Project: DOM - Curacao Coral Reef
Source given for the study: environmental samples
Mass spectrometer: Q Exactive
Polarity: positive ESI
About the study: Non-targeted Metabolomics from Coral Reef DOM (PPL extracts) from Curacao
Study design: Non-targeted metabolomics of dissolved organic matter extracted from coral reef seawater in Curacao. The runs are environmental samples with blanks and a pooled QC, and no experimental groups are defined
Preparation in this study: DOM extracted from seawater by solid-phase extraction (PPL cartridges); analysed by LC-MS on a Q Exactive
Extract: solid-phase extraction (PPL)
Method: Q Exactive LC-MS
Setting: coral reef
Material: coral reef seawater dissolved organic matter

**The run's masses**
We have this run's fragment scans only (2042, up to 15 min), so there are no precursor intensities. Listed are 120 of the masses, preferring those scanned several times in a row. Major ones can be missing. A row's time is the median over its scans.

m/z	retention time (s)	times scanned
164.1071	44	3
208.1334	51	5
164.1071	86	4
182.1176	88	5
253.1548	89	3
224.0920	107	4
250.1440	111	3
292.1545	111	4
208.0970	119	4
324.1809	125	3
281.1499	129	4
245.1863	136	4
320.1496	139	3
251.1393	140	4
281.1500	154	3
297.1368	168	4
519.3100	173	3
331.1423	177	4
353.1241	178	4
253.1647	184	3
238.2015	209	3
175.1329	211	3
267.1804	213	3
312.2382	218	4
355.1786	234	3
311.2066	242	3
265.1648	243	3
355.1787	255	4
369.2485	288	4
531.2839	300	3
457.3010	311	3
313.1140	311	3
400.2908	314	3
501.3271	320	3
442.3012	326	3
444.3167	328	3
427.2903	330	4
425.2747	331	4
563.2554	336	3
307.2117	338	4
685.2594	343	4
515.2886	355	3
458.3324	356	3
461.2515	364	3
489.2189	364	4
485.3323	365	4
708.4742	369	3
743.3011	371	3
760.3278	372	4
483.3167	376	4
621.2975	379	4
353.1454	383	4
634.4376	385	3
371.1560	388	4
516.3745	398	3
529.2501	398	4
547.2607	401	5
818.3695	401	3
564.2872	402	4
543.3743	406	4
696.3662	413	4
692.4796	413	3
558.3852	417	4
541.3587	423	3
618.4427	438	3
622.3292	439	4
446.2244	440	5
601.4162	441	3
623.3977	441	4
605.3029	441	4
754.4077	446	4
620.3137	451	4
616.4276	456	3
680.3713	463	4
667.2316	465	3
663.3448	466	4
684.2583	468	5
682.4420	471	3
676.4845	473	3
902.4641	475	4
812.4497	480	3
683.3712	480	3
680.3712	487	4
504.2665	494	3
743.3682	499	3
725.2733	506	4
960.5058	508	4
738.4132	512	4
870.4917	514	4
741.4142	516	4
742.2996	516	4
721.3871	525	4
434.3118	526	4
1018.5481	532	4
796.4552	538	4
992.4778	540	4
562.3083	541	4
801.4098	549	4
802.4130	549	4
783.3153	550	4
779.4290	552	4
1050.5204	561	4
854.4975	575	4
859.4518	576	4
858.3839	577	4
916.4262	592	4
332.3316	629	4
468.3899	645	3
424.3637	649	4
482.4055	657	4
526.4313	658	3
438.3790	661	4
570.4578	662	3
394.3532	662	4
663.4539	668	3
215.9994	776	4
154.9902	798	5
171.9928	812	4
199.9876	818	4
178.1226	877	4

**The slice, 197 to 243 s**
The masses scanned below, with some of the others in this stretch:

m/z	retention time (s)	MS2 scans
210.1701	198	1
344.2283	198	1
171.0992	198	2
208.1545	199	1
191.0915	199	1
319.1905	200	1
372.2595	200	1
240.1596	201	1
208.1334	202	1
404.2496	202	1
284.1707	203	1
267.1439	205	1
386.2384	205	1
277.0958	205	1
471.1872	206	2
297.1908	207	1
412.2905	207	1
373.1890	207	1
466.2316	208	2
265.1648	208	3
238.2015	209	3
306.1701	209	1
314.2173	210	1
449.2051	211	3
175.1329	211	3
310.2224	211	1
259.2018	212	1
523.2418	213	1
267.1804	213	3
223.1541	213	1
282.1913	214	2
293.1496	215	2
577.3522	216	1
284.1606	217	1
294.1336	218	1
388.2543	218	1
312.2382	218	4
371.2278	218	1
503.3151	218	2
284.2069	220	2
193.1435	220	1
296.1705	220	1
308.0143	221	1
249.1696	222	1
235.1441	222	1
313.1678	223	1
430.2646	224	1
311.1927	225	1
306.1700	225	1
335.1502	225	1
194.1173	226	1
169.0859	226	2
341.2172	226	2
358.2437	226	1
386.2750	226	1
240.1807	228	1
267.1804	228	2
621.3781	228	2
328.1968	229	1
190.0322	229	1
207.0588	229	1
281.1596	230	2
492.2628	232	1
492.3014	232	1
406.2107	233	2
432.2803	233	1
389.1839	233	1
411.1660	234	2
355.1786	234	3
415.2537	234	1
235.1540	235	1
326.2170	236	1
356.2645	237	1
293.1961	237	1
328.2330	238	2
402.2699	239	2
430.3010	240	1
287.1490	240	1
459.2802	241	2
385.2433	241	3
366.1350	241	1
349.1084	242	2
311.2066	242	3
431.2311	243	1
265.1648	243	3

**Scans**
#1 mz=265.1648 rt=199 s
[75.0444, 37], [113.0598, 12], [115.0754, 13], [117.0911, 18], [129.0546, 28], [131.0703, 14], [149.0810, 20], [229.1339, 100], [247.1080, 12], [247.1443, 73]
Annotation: Small ions: 149.0810 C6H13O4+, 131.0703 C6H11O3+, 117.0911 C6H13O2+, 115.0754 C6H11O2+, 75.0444 C3H7O2+.

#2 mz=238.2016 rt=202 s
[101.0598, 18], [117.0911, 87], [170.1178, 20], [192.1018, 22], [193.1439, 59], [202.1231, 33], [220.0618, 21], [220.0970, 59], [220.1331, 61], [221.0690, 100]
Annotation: Best ion formula, uncertain: C11H28NO4+. This scan alone may not settle the call.

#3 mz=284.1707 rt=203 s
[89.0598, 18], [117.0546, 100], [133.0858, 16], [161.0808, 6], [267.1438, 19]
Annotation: Tentatively COC(=O)COCCOCCOCCOCCO (C11H22O7, [M+NH4]+). Class: Carboxylic acids and derivatives.
Chance of each structure for C11H22O7 [M+NH4]+:
COC(=O)COCCOCCOCCOCCO 0.69
not listed 0.31
Peaks:
89.0598 = C4H9O2+ (C7H17NO5 lost)
117.0546 = C5H9O3+
133.0858 = C6H13O3+ (C5H13NO4 lost)
267.1438 = C11H23O7+ (NH3 lost)

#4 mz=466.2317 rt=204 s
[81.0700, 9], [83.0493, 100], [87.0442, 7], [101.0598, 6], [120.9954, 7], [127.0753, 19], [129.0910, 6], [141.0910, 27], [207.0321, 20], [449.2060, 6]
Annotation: Best ion formula, uncertain: C17H40NO11S+.
Peaks:
81.0700 = C6H9+
83.0493 = C5H7O+
87.0442 = C4H7O2+
101.0598 = C5H9O2+
120.9954 = C3H5O3S+
127.0753 = C7H11O2+
129.0910 = C7H13O2+
141.0910 = C8H13O2+
207.0321 = C7H11O5S+
449.2060 = C17H37O11S+ (NH3 lost)

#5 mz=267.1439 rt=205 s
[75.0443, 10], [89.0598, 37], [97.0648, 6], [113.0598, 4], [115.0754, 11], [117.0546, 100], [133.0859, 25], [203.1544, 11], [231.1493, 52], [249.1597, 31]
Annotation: Appears at about the same time as scan 3, and together they fit one molecule, C11H22O7, as [M+NH4]+ there and [M+H]+ here. The ion is then C11H23O7+.
Peaks:
75.0443 = C3H7O2+ (C8H16O5 lost)
89.0598 = C4H9O2+ (C7H14O5 lost)
97.0648 = C6H9O+
113.0598 = C6H9O2+
115.0754 = C6H11O2+ (C5H12O5 lost)
117.0546 = C5H9O3+ (C6H14O4 lost)
133.0859 = C6H13O3+ (C5H10O4 lost)

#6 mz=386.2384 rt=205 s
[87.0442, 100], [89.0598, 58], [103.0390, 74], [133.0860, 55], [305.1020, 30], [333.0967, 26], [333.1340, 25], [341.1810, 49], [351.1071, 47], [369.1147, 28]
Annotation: Ion C16H36NO9+, likely [M+NH4]+ of C16H32O9; structure open.
Chance of each structure for C16H32O9 [M+NH4]+:
CCOC(=O)COCCOCCOCCOCCOCCOCCO 0.13
not listed 0.87
Peaks:
87.0442 = C4H7O2+
89.0598 = C4H9O2+
103.0390 = C4H7O3+
133.0860 = C6H13O3+
341.1810 = C14H29O9+ (C2H7N lost)

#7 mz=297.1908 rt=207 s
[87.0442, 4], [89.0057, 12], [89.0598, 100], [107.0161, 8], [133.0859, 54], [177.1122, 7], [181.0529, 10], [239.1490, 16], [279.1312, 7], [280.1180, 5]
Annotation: Ion C13H29O7+, likely [M+H]+ of C13H28O7; structure open. Class: Organooxygen compounds.
Peaks:
87.0442 = C4H7O2+
89.0598 = C4H9O2+
133.0859 = C6H13O3+ (C7H16O4 lost)
177.1122 = C8H17O4+ (C5H12O3 lost)
239.1490 = C10H23O6+ (C3H6O lost)

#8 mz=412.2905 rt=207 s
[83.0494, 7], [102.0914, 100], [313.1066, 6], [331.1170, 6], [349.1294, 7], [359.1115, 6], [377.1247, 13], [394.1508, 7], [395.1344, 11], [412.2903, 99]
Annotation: Small ions: 102.0914 C5H12NO+, 83.0494 C5H7O+. Ranked ion formulas (unconfirmed): C19H42NO8+ 0.13.

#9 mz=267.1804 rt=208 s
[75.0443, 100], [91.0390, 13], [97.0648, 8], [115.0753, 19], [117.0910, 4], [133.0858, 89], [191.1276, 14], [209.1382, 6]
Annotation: The ion is C12H27O6+.
Peaks:
75.0443 = C3H7O2+ (C9H20O4 lost)
91.0390 = C3H7O3+ (C9H20O3 lost)
97.0648 = C6H9O+
115.0753 = C6H11O2+
117.0910 = C6H13O2+ (C6H14O4 lost)
133.0858 = C6H13O3+ (C6H14O3 lost)
191.1276 = C9H19O4+ (C3H8O2 lost)
209.1382 = C9H21O5+ (C3H6O lost)

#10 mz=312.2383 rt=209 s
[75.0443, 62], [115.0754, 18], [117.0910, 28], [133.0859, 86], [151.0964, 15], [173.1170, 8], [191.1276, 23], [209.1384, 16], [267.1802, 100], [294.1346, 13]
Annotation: Ion C14H34NO6+, likely [M+NH4]+ of C14H30O6; structure open. This scan alone may not settle the call.
Peaks:
75.0443 = C3H7O2+
115.0754 = C6H11O2+
117.0910 = C6H13O2+
133.0859 = C6H13O3+
151.0964 = C6H15O4+ (C8H19NO2 lost)
209.1384 = C9H21O5+ (C5H13NO lost)
267.1802 = C12H27O6+ (C2H7N lost)

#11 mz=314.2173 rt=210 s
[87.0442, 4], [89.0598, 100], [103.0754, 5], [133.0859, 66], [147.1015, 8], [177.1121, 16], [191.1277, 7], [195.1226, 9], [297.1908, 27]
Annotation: Elutes with scan 7, and together they fit one molecule, C13H28O7, as [M+H]+ there and [M+NH4]+ here. That would make the ion C13H32NO7+.
Peaks:
89.0598 = C4H9O2+
103.0754 = C5H11O2+
133.0859 = C6H13O3+
147.1015 = C7H15O3+
195.1226 = C8H19O5+ (C5H13NO2 lost)
297.1908 = C13H29O7+ (NH3 lost)

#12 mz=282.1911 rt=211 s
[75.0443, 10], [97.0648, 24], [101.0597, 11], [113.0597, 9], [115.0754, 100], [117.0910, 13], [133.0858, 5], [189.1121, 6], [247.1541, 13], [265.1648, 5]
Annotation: Ion C12H28NO6+, likely [M+NH4]+ of C12H24O6; structure open.
Peaks:
75.0443 = C3H7O2+
97.0648 = C6H9O+
101.0597 = C5H9O2+
113.0597 = C6H9O2+
115.0754 = C6H11O2+
117.0910 = C6H13O2+ (C6H15NO4 lost)
133.0858 = C6H13O3+ (C6H15NO3 lost)
189.1121 = C9H17O4+
247.1541 = C12H23O5+ (H2O + NH3 lost)
265.1648 = C12H25O6+ (NH3 lost)

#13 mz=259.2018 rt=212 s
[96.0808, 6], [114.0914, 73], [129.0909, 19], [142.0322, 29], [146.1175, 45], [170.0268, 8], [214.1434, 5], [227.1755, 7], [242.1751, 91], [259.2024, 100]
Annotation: Ion C13H27N2O3+, likely [M+H]+ of C13H26N2O3; structure open.
Chance of each structure for C13H26N2O3 [M+H]+:
methyl 6-(6-aminohexanoylamino)hexanoate, COC(=O)CCCCCNC(=O)CCCCCN (in silico) 0.12
not listed 0.88
Peaks:
96.0808 = C6H10N+ (C7H17NO3 lost)
114.0914 = C6H12NO+ (C7H15NO2 lost)
129.0909 = C7H13O2+ (C6H14N2O lost)
146.1175 = C7H16NO2+ (C6H11NO lost)
214.1434 = C11H20NO3+ (C2H7N lost)
227.1755 = C12H23N2O2+ (CH4O lost)
242.1751 = C13H24NO3+ (NH3 lost)
259.2024 = C13H27N2O3+ (precursor)

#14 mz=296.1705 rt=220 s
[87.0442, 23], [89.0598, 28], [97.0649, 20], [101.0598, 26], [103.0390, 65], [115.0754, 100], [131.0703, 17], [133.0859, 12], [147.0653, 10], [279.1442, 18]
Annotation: Ion C12H26NO7+, likely [M+NH4]+ of C12H22O7; structure open.
Chance of each structure for C12H22O7 [M+NH4]+:
C=COCCOCCOCCOCCOCC(=O)O 0.14
1,4,7,10,13,16-hexaoxacyclooctadecan-2-one, O=C1COCCOCCOCCOCCOCCO1 0.08
not listed 0.78
Peaks:
87.0442 = C4H7O2+
89.0598 = C4H9O2+
97.0649 = C6H9O+
101.0598 = C5H9O2+ (C7H17NO5 lost)
103.0390 = C4H7O3+ (C8H19NO4 lost)
115.0754 = C6H11O2+ (C6H15NO5 lost)
131.0703 = C6H11O3+ (C6H15NO4 lost)
133.0859 = C6H13O3+ (C6H13NO4 lost)
147.0653 = C6H11O4+ (C6H15NO3 lost)
279.1442 = C12H23O7+ (NH3 lost)

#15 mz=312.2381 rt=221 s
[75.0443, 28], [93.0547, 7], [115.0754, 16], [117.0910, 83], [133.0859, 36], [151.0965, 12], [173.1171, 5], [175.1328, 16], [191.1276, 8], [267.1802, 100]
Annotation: Ion C14H34NO6+, likely [M+NH4]+ of C14H30O6; structure open.
Peaks:
75.0443 = C3H7O2+
93.0547 = C3H9O3+
115.0754 = C6H11O2+
117.0910 = C6H13O2+
133.0859 = C6H13O3+
151.0965 = C6H15O4+ (C8H19NO2 lost)
267.1802 = C12H27O6+ (C2H7N lost)

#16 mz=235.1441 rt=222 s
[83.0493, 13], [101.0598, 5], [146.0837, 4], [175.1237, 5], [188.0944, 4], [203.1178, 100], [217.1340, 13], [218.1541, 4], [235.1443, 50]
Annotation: Ion C13H19N2O2+, likely [M+H]+ of C13H18N2O2; structure open.
Peaks:
83.0493 = C5H7O+ (C8H12N2O lost)
101.0598 = C5H9O2+ (C8H10N2 lost)
175.1237 = C11H15N2+ (C2H4O2 lost)
203.1178 = C12H15N2O+ (CH4O lost)
217.1340 = C13H17N2O+ (H2O lost)
235.1443 = C13H19N2O2+ (precursor)

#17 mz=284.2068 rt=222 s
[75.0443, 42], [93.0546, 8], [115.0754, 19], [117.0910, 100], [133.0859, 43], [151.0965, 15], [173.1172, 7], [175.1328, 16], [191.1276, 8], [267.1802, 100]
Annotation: Ion C12H30NO6+, likely [M+NH4]+ of C12H26O6; structure open. Class: Glycerolipids.
Chance of each structure for C12H26O6 [M+NH4]+:
CC(CO)OCC(C)OCC(C)OCC(O)CO 0.09
OCCCOCCCOCCCOCC(O)CO (in silico) 0.09
3-[2-[2-(2-hydroxypropoxy)propoxy]propoxy]propane-1,2-diol, CC(O)COC(C)COC(C)COCC(O)CO 0.08
3-[2,3-bis(3-hydroxypropoxy)propoxy]propan-1-ol, OCCCOCC(COCCCO)OCCCO 0.03
not listed 0.71
Peaks:
75.0443 = C3H7O2+
93.0546 = C3H9O3+ (C9H21NO3 lost)
115.0754 = C6H11O2+
117.0910 = C6H13O2+
133.0859 = C6H13O3+
151.0965 = C6H15O4+ (C6H15NO2 lost)
173.1172 = C9H17O3+
175.1328 = C9H19O3+
191.1276 = C9H19O4+
267.1802 = C12H27O6+ (NH3 lost)

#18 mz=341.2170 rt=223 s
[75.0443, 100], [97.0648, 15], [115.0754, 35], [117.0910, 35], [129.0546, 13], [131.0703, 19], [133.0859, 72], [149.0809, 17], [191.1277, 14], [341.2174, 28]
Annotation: Ion C15H33O8+, likely [M+H]+ of C15H32O8; structure open. Class: Glycerolipids.
Peaks:
75.0443 = C3H7O2+
97.0648 = C6H9O+
115.0754 = C6H11O2+
117.0910 = C6H13O2+
129.0546 = C6H9O3+
131.0703 = C6H11O3+
133.0859 = C6H13O3+
149.0809 = C6H13O4+ (C9H20O4 lost)
191.1277 = C9H19O4+ (C6H14O4 lost)
341.2174 = C15H33O8+ (precursor)

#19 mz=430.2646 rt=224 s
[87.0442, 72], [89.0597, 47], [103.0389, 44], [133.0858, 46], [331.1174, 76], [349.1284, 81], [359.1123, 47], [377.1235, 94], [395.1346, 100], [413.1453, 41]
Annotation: Ion C18H40NO10+, likely [M+NH4]+ of C18H36O10; structure open. Some main peaks are unassigned, so the spectrum may be mixed.

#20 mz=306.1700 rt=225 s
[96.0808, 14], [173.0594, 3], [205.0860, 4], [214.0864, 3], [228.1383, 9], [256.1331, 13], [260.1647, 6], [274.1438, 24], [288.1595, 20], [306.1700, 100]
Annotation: Ion C17H24NO4+, likely [M+H]+ of C17H23NO4; structure open.
Peaks:
96.0808 = C6H10N+
173.0594 = C11H9O2+ (C6H15NO2 lost)
205.0860 = C12H13O3+ (C5H11NO lost)
228.1383 = C15H18NO+ (C2H6O3 lost)
256.1331 = C16H18NO2+
260.1647 = C16H22NO2+ (CH2O2 lost)
274.1438 = C16H20NO3+ (CH4O lost)
288.1595 = C17H22NO3+ (H2O lost)
306.1700 = C17H24NO4+ (precursor)

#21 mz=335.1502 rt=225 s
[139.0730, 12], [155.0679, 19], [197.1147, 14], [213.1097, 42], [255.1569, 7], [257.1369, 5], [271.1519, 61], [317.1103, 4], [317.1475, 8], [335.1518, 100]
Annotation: Best ion formula, uncertain: C13H28NaO6S+.
Peaks:
139.0730 = C6H12NaO2+ (C7H16O4S lost)
155.0679 = C6H12NaO3+ (C7H16O3S lost)
197.1147 = C9H18NaO3+ (C4H10O3S lost)
213.1097 = C9H18NaO4+ (C4H10O2S lost)
255.1569 = C12H24NaO4+ (CH4O2S lost)
257.1369 = C11H22NaO5+ (C2H6OS lost)
271.1519 = C12H24NaO5+ (CH4OS lost)
335.1518 = C13H28NaO6S+ (precursor)

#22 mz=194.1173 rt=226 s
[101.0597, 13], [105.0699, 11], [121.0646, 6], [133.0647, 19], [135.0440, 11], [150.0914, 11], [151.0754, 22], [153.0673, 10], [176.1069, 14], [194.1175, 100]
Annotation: Best ion formula, uncertain: C11H16NO2+.
Peaks:
101.0597 = C5H9O2+ (C6H7N lost)
105.0699 = C8H9+ (C3H7NO2 lost)
121.0646 = C8H9O+ (C3H7NO lost)
133.0647 = C9H9O+ (C2H7NO lost)
135.0440 = C8H7O2+ (C3H9N lost)
150.0914 = C9H12NO+ (C2H4O lost)
151.0754 = C9H11O2+ (C2H5N lost)
176.1069 = C11H14NO+ (H2O lost)
194.1175 = C11H16NO2+ (precursor)

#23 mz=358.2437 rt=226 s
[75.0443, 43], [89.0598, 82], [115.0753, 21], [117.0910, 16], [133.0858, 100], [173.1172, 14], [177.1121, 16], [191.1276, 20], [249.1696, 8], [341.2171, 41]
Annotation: Appears at about the same time as scan 18, and the two masses fit one molecule, C15H32O8, as [M+H]+ there and [M+NH4]+ here. That would make the ion C15H36NO8+.
Peaks:
75.0443 = C3H7O2+
89.0598 = C4H9O2+
115.0753 = C6H11O2+
117.0910 = C6H13O2+
133.0858 = C6H13O3+
173.1172 = C9H17O3+
177.1121 = C8H17O4+
191.1276 = C9H19O4+
249.1696 = C12H25O5+
341.2171 = C15H33O8+ (NH3 lost)

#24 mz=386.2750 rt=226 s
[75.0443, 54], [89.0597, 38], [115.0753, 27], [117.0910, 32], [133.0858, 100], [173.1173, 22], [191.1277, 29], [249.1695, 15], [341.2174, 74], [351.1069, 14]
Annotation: Ion C17H40NO8+, likely [M+NH4]+ of C17H36O8; structure open.
Peaks:
75.0443 = C3H7O2+
89.0597 = C4H9O2+
115.0753 = C6H11O2+
117.0910 = C6H13O2+
133.0858 = C6H13O3+
173.1173 = C9H17O3+
191.1277 = C9H19O4+
341.2174 = C15H33O8+ (C2H7N lost)

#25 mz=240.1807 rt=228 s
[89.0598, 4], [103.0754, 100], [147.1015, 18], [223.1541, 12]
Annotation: Tetraglyme, COCCOCCOCCOCCOC; C10H22O5, [M+NH4]+. No standard was run. Class: Organooxygen compounds.
Chance of each structure for C10H22O5 [M+NH4]+:
Tetraglyme, COCCOCCOCCOCCOC 0.97
not listed 0.03
Peaks:
103.0754 = C5H11O2+ from *CCOCCOC
147.1015 = C7H15O3+ from *CCOCCOCCOC
223.1541 = C10H23O5+ (NH3 lost)

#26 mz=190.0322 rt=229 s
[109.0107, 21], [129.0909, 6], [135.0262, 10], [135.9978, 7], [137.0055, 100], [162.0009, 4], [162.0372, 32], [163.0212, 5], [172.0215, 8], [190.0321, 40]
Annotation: The ion is C10H8NOS+.
Peaks:
109.0107 = C6H5S+ (C4H3NO lost)
135.0262 = C8H7S+ (C2HNO lost)
137.0055 = C7H5OS+ (C3H3N lost)
162.0372 = C9H8NS+ (CO lost)
163.0212 = C9H7OS+ (HCN lost)
172.0215 = C10H6NS+ (H2O lost)
190.0321 = C10H8NOS+ (precursor)

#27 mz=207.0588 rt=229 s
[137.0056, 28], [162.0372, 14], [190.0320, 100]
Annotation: The ion is C10H11N2OS+.
Peaks:
137.0056 = C7H5OS+ (C3H6N2 lost)
162.0372 = C9H8NS+ (CH3NO lost)
190.0320 = C10H8NOS+ (NH3 lost)

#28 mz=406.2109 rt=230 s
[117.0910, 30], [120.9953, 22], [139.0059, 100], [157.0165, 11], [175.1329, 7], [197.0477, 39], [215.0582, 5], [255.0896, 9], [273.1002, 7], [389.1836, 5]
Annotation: Ion C15H36NO9S+, likely [M+NH4]+ of C15H32O9S; structure open.
Chance of each structure for C15H32O9S [M+NH4]+:
CC(CO)OCC(C)OCC(C)OCC(C)OCC(O)CS(=O)(=O)O (in silico) 0.06
CC(O)COC(C)COC(C)COC(C)COCC(O)CS(=O)(=O)O (in silico) 0.04
not listed 0.90
Peaks:
117.0910 = C6H13O2+
120.9953 = C3H5O3S+
139.0059 = C3H7O4S+
157.0165 = C3H9O5S+
175.1329 = C9H19O3+
197.0477 = C6H13O5S+
215.0582 = C6H15O6S+ (C9H21NO3 lost)
273.1002 = C9H21O7S+ (C6H15NO2 lost)
389.1836 = C15H33O9S+ (NH3 lost)

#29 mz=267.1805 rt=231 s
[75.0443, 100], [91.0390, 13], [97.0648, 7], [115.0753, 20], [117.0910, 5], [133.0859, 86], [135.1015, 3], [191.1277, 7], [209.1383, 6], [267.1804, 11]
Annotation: The ion is C12H27O6+.
Peaks:
75.0443 = C3H7O2+ (C9H20O4 lost)
91.0390 = C3H7O3+ (C9H20O3 lost)
97.0648 = C6H9O+
115.0753 = C6H11O2+
117.0910 = C6H13O2+ (C6H14O4 lost)
133.0859 = C6H13O3+ (C6H14O3 lost)
191.1277 = C9H19O4+ (C3H8O2 lost)
209.1383 = C9H21O5+ (C3H6O lost)
267.1804 = C12H27O6+ (precursor)

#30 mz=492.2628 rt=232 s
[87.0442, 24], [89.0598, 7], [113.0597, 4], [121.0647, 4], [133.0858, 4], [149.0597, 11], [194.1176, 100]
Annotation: Ranked ion formulas (unconfirmed): C23H42NO8S+ 0.53. Assuming C23H42NO8S+: assigned product ions: 194.1176 C11H16NO2+, 149.0597 C9H9O2+, 133.0858 C6H13O3+, 113.0597 C6H9O2+, 89.0598 C4H9O2+, 87.0442 C4H7O2+.

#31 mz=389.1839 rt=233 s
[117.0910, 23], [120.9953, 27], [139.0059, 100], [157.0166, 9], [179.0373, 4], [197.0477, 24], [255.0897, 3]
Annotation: Elutes with scan 28, and together they fit one molecule, C15H32O9S, as [M+NH4]+ there and [M+H]+ here. That would make the ion C15H33O9S+.
Peaks:
117.0910 = C6H13O2+
120.9953 = C3H5O3S+
139.0059 = C3H7O4S+
157.0166 = C3H9O5S+
179.0373 = C6H11O4S+
197.0477 = C6H13O5S+ (C9H20O4 lost)

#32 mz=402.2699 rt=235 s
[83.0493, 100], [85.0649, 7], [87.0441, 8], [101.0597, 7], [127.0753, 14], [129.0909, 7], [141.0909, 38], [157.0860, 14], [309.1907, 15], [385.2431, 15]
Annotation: Ion C17H40NO9+, likely [M+NH4]+ of C17H36O9; structure open.
Chance of each structure for C17H36O9 [M+NH4]+:
CC(O)COCC(COCC(C)O)(COCC(C)O)COCC(O)CO (in silico) 0.10
2,3,4,5-tetrakis(2-methoxyethoxy)pentan-1-ol, COCCOCC(OCCOC)C(OCCOC)C(CO)OCCOC 0.05
not listed 0.85
Peaks:
83.0493 = C5H7O+
85.0649 = C5H9O+
87.0441 = C4H7O2+
101.0597 = C5H9O2+
127.0753 = C7H11O2+
129.0909 = C7H13O2+
141.0909 = C8H13O2+
157.0860 = C8H13O3+
309.1907 = C14H29O7+
385.2431 = C17H37O9+ (NH3 lost)

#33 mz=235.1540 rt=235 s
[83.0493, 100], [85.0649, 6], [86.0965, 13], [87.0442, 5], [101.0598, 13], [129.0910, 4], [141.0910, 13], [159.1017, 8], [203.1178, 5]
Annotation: Small ions: 159.1017 C8H15O3+, 101.0598 C5H9O2+, 87.0442 C4H7O2+, 86.0965 C5H12N+, 85.0649 C5H9O+.

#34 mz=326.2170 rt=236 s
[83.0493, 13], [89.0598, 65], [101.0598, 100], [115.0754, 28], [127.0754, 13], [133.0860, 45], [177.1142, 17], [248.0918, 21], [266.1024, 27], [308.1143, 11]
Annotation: Ion C14H32NO7+, likely [M+NH4]+ of C14H28O7; structure open.
Chance of each structure for C14H28O7 [M+NH4]+:
C=COCCOCCOCCOCCOCCOCCO 0.16
21-Crown-7, C1COCCOCCOCCOCCOCCOCCO1 0.04
not listed 0.80
Peaks:
83.0493 = C5H7O+
89.0598 = C4H9O2+
101.0598 = C5H9O2+
115.0754 = C6H11O2+
127.0754 = C7H11O2+
133.0860 = C6H13O3+ (C8H19NO4 lost)
177.1142 = C11H15NO+•

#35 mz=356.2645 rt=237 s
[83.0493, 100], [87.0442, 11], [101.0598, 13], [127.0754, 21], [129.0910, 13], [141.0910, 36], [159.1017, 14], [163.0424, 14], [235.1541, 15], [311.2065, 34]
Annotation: Ion C16H38NO7+, likely [M+NH4]+ of C16H34O7; structure open.
Peaks:
83.0493 = C5H7O+
87.0442 = C4H7O2+
101.0598 = C5H9O2+
127.0754 = C7H11O2+
129.0910 = C7H13O2+
141.0910 = C8H13O2+
159.1017 = C8H15O3+
311.2065 = C14H31O7+ (C2H7N lost)

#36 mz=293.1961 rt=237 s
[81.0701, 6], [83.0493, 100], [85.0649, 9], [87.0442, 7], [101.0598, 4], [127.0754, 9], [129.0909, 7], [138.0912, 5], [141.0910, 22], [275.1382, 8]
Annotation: Ion C14H29O6+, likely [M+H]+ of C14H28O6; structure open.
Peaks:
81.0701 = C6H9+
83.0493 = C5H7O+
85.0649 = C5H9O+
87.0442 = C4H7O2+
127.0754 = C7H11O2+
129.0909 = C7H13O2+ (C7H16O4 lost)
141.0910 = C8H13O2+

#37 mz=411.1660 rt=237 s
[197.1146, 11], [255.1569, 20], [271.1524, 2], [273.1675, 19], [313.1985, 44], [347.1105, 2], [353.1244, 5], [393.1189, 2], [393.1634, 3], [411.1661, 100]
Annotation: Comes out with scan 28, and the two masses fit one molecule, C15H32O9S, as [M+NH4]+ there and [M+Na]+ here. The ion is then C15H32NaO9S+.
Peaks:
197.1146 = C9H18NaO3+
255.1569 = C12H24NaO4+ (C3H8O5S lost)
271.1524 = C12H24NaO5+ (C3H8O4S lost)
273.1675 = C12H26NaO5+ (C3H6O4S lost)
313.1985 = C15H30NaO5+ (H2O4S lost)
353.1244 = C12H26NaO8S+ (C3H6O lost)
411.1661 = C15H32NaO9S+ (precursor)

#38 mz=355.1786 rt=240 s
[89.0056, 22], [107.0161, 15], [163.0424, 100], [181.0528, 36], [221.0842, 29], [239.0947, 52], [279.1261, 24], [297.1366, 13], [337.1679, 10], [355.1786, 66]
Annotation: Mass differences fit H2O to 337.1679. Ranked ion formulas (unconfirmed): C17H28N2O4P+ 0.58; C15H31O7S+ 0.42. Top candidate: [M+H]+ of C17H27N2O4P. Assuming C17H28N2O4P+: fragment formulas: 337.1679 C17H26N2O3P+, 297.1366 C14H22N2O3P+.

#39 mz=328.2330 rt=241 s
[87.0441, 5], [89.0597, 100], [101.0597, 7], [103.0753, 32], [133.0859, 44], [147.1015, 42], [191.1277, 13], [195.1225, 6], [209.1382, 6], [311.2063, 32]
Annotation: Ion C14H34NO7+, likely [M+NH4]+ of C14H30O7; structure open. Class: Organooxygen compounds.
Chance of each structure for C14H30O7 [M+NH4]+:
OCCCOCCOCCOCCOCCOCCCO 0.10
OCCCOCCCOCCOCCOCCOCCO (in silico) 0.05
CC(O)COC(C)COCCOCCOCCOCCO (in silico) 0.04
not listed 0.81
Peaks:
87.0441 = C4H7O2+
89.0597 = C4H9O2+
101.0597 = C5H9O2+
103.0753 = C5H11O2+
133.0859 = C6H13O3+
147.1015 = C7H15O3+
195.1225 = C8H19O5+ (C6H15NO2 lost)
209.1382 = C9H21O5+ (C5H13NO2 lost)
311.2063 = C14H31O7+ (NH3 lost)

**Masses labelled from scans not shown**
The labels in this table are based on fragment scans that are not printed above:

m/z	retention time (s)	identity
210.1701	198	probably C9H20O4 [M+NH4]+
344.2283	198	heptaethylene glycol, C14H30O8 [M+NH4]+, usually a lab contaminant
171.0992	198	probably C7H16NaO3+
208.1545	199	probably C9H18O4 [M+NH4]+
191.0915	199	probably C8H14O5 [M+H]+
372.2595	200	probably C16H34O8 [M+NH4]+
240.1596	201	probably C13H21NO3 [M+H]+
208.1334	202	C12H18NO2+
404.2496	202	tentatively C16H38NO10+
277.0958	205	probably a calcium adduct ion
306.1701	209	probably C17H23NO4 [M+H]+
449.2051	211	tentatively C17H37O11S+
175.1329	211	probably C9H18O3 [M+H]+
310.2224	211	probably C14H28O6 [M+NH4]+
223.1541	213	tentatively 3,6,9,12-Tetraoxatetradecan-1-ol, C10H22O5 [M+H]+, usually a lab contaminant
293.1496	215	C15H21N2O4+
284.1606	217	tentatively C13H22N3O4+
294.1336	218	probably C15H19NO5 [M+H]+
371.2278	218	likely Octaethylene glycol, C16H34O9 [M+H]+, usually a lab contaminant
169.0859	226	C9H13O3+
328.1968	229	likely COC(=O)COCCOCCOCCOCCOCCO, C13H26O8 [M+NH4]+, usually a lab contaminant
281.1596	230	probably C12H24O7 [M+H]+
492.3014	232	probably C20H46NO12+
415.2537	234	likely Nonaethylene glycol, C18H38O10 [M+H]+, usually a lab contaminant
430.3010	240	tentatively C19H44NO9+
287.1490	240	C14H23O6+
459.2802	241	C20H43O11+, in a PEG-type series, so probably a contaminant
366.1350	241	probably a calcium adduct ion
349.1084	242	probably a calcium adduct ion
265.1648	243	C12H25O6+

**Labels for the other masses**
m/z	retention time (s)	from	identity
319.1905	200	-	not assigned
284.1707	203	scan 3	tentatively COC(=O)COCCOCCOCCOCCO, C11H22O7 [M+NH4]+, usually a lab contaminant
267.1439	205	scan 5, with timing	probably [M+H]+ of the molecule that gives 284.1707 (tentatively COC(=O)COCCOCCOCCOCCO), usually a lab contaminant
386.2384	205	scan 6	probably C16H32O9 [M+NH4]+
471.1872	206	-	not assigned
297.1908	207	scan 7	probably C13H28O7 [M+H]+, in a PEG-type series, so probably a contaminant
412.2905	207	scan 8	not assigned
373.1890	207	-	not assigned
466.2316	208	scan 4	tentatively C17H40NO11S+
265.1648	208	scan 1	not assigned
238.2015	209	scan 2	tentatively C11H28NO4+
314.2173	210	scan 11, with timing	probably [M+NH4]+ of the molecule that gives 297.1908 (C13H28O7), in a PEG-type series, so probably a contaminant
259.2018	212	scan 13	probably C13H26N2O3 [M+H]+
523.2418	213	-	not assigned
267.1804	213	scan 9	C12H27O6+
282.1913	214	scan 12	probably C12H24O6 [M+NH4]+
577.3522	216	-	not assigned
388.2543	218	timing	probably [M+NH4]+ of the molecule that gives 371.2278 (likely Octaethylene glycol), usually a lab contaminant
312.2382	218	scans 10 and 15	probably C14H30O6 [M+NH4]+
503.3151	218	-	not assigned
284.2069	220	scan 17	probably C12H26O6 [M+NH4]+, in a PEG-type series, so probably a contaminant
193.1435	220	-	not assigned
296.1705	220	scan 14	probably C12H22O7 [M+NH4]+
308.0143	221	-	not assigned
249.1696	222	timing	probably [M+H-H2O]+ of the molecule that gives 284.2069 (C12H26O6), in a PEG-type series, so probably a contaminant
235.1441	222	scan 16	probably C13H18N2O2 [M+H]+
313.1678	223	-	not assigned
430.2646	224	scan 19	probably C18H36O10 [M+NH4]+ (the spectrum may be mixed)
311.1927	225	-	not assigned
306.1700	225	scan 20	probably C17H23NO4 [M+H]+
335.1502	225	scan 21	tentatively C13H28NaO6S+
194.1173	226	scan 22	tentatively C11H16NO2+
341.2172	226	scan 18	probably C15H32O8 [M+H]+, in a PEG-type series, so probably a contaminant
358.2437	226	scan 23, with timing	probably [M+NH4]+ of the molecule that gives 341.2172 (C15H32O8), in a PEG-type series, so probably a contaminant
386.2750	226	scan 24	probably C17H36O8 [M+NH4]+
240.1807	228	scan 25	Tetraglyme, C10H22O5 [M+NH4]+, usually a lab contaminant
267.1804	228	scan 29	C12H27O6+
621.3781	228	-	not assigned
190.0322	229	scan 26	C10H8NOS+
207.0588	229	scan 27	C10H11N2OS+
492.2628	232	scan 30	not assigned
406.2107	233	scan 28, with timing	probably [M+NH4]+ of the molecule that gives 389.1839 (C15H32O9S)
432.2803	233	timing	probably [M+NH4]+ of the molecule that gives 415.2537 (likely Nonaethylene glycol), usually a lab contaminant
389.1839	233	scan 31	probably C15H32O9S [M+H]+
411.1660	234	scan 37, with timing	probably [M+Na]+ of the molecule that gives 389.1839 (C15H32O9S)
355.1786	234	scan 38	not assigned
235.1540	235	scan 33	not assigned
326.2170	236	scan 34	probably C14H28O7 [M+NH4]+
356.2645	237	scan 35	probably C16H34O7 [M+NH4]+
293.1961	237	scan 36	probably C14H28O6 [M+H]+
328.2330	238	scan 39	probably C14H30O7 [M+NH4]+, in a PEG-type series, so probably a contaminant
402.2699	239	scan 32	probably C17H36O9 [M+NH4]+, in a PEG-type series, so probably a contaminant
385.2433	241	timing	probably [M+H]+ of the molecule that gives 402.2699 (C17H36O9), in a PEG-type series, so probably a contaminant
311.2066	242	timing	probably [M+H]+ of the molecule that gives 328.2330 (C14H30O7), in a PEG-type series, so probably a contaminant
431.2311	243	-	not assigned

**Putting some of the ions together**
- At 203 s, 2 masses probably come from one molecule, tentatively COC(=O)COCCOCCOCCOCCO (C11H22O7), usually a lab contaminant: 284.1707 [M+NH4]+ and 267.1439 [M+H]+.
- At 207 s, 2 masses probably come from one molecule, C13H28O7, in a PEG-type series, so probably a contaminant: 297.1908 [M+H]+ and 314.2173 [M+NH4]+.
- At 218 s, 2 masses probably come from one molecule, likely Octaethylene glycol (C16H34O9), usually a lab contaminant: 371.2278 [M+H]+ and 388.2543 [M+NH4]+.
- At 220 s, 2 masses probably come from one molecule, C12H26O6, in a PEG-type series, so probably a contaminant: 284.2069 [M+NH4]+ and 249.1696 [M+H-H2O]+.
- At 226 s, 2 masses probably come from one molecule, C15H32O8, in a PEG-type series, so probably a contaminant: 341.2172 [M+H]+ and 358.2437 [M+NH4]+.
- At 233 s, 3 masses probably come from one molecule, C15H32O9S: 389.1839 [M+H]+, 411.1660 [M+Na]+ and 406.2107 [M+NH4]+.
- At 234 s, 2 masses probably come from one molecule, likely Nonaethylene glycol (C18H38O10), usually a lab contaminant: 415.2537 [M+H]+ and 432.2803 [M+NH4]+.
- At 238 s, 2 masses probably come from one molecule, C14H30O7, in a PEG-type series, so probably a contaminant: 328.2330 [M+NH4]+ and 311.2066 [M+H]+.
- At 239 s, 2 masses probably come from one molecule, C17H36O9, in a PEG-type series, so probably a contaminant: 402.2699 [M+NH4]+ and 385.2433 [M+H]+.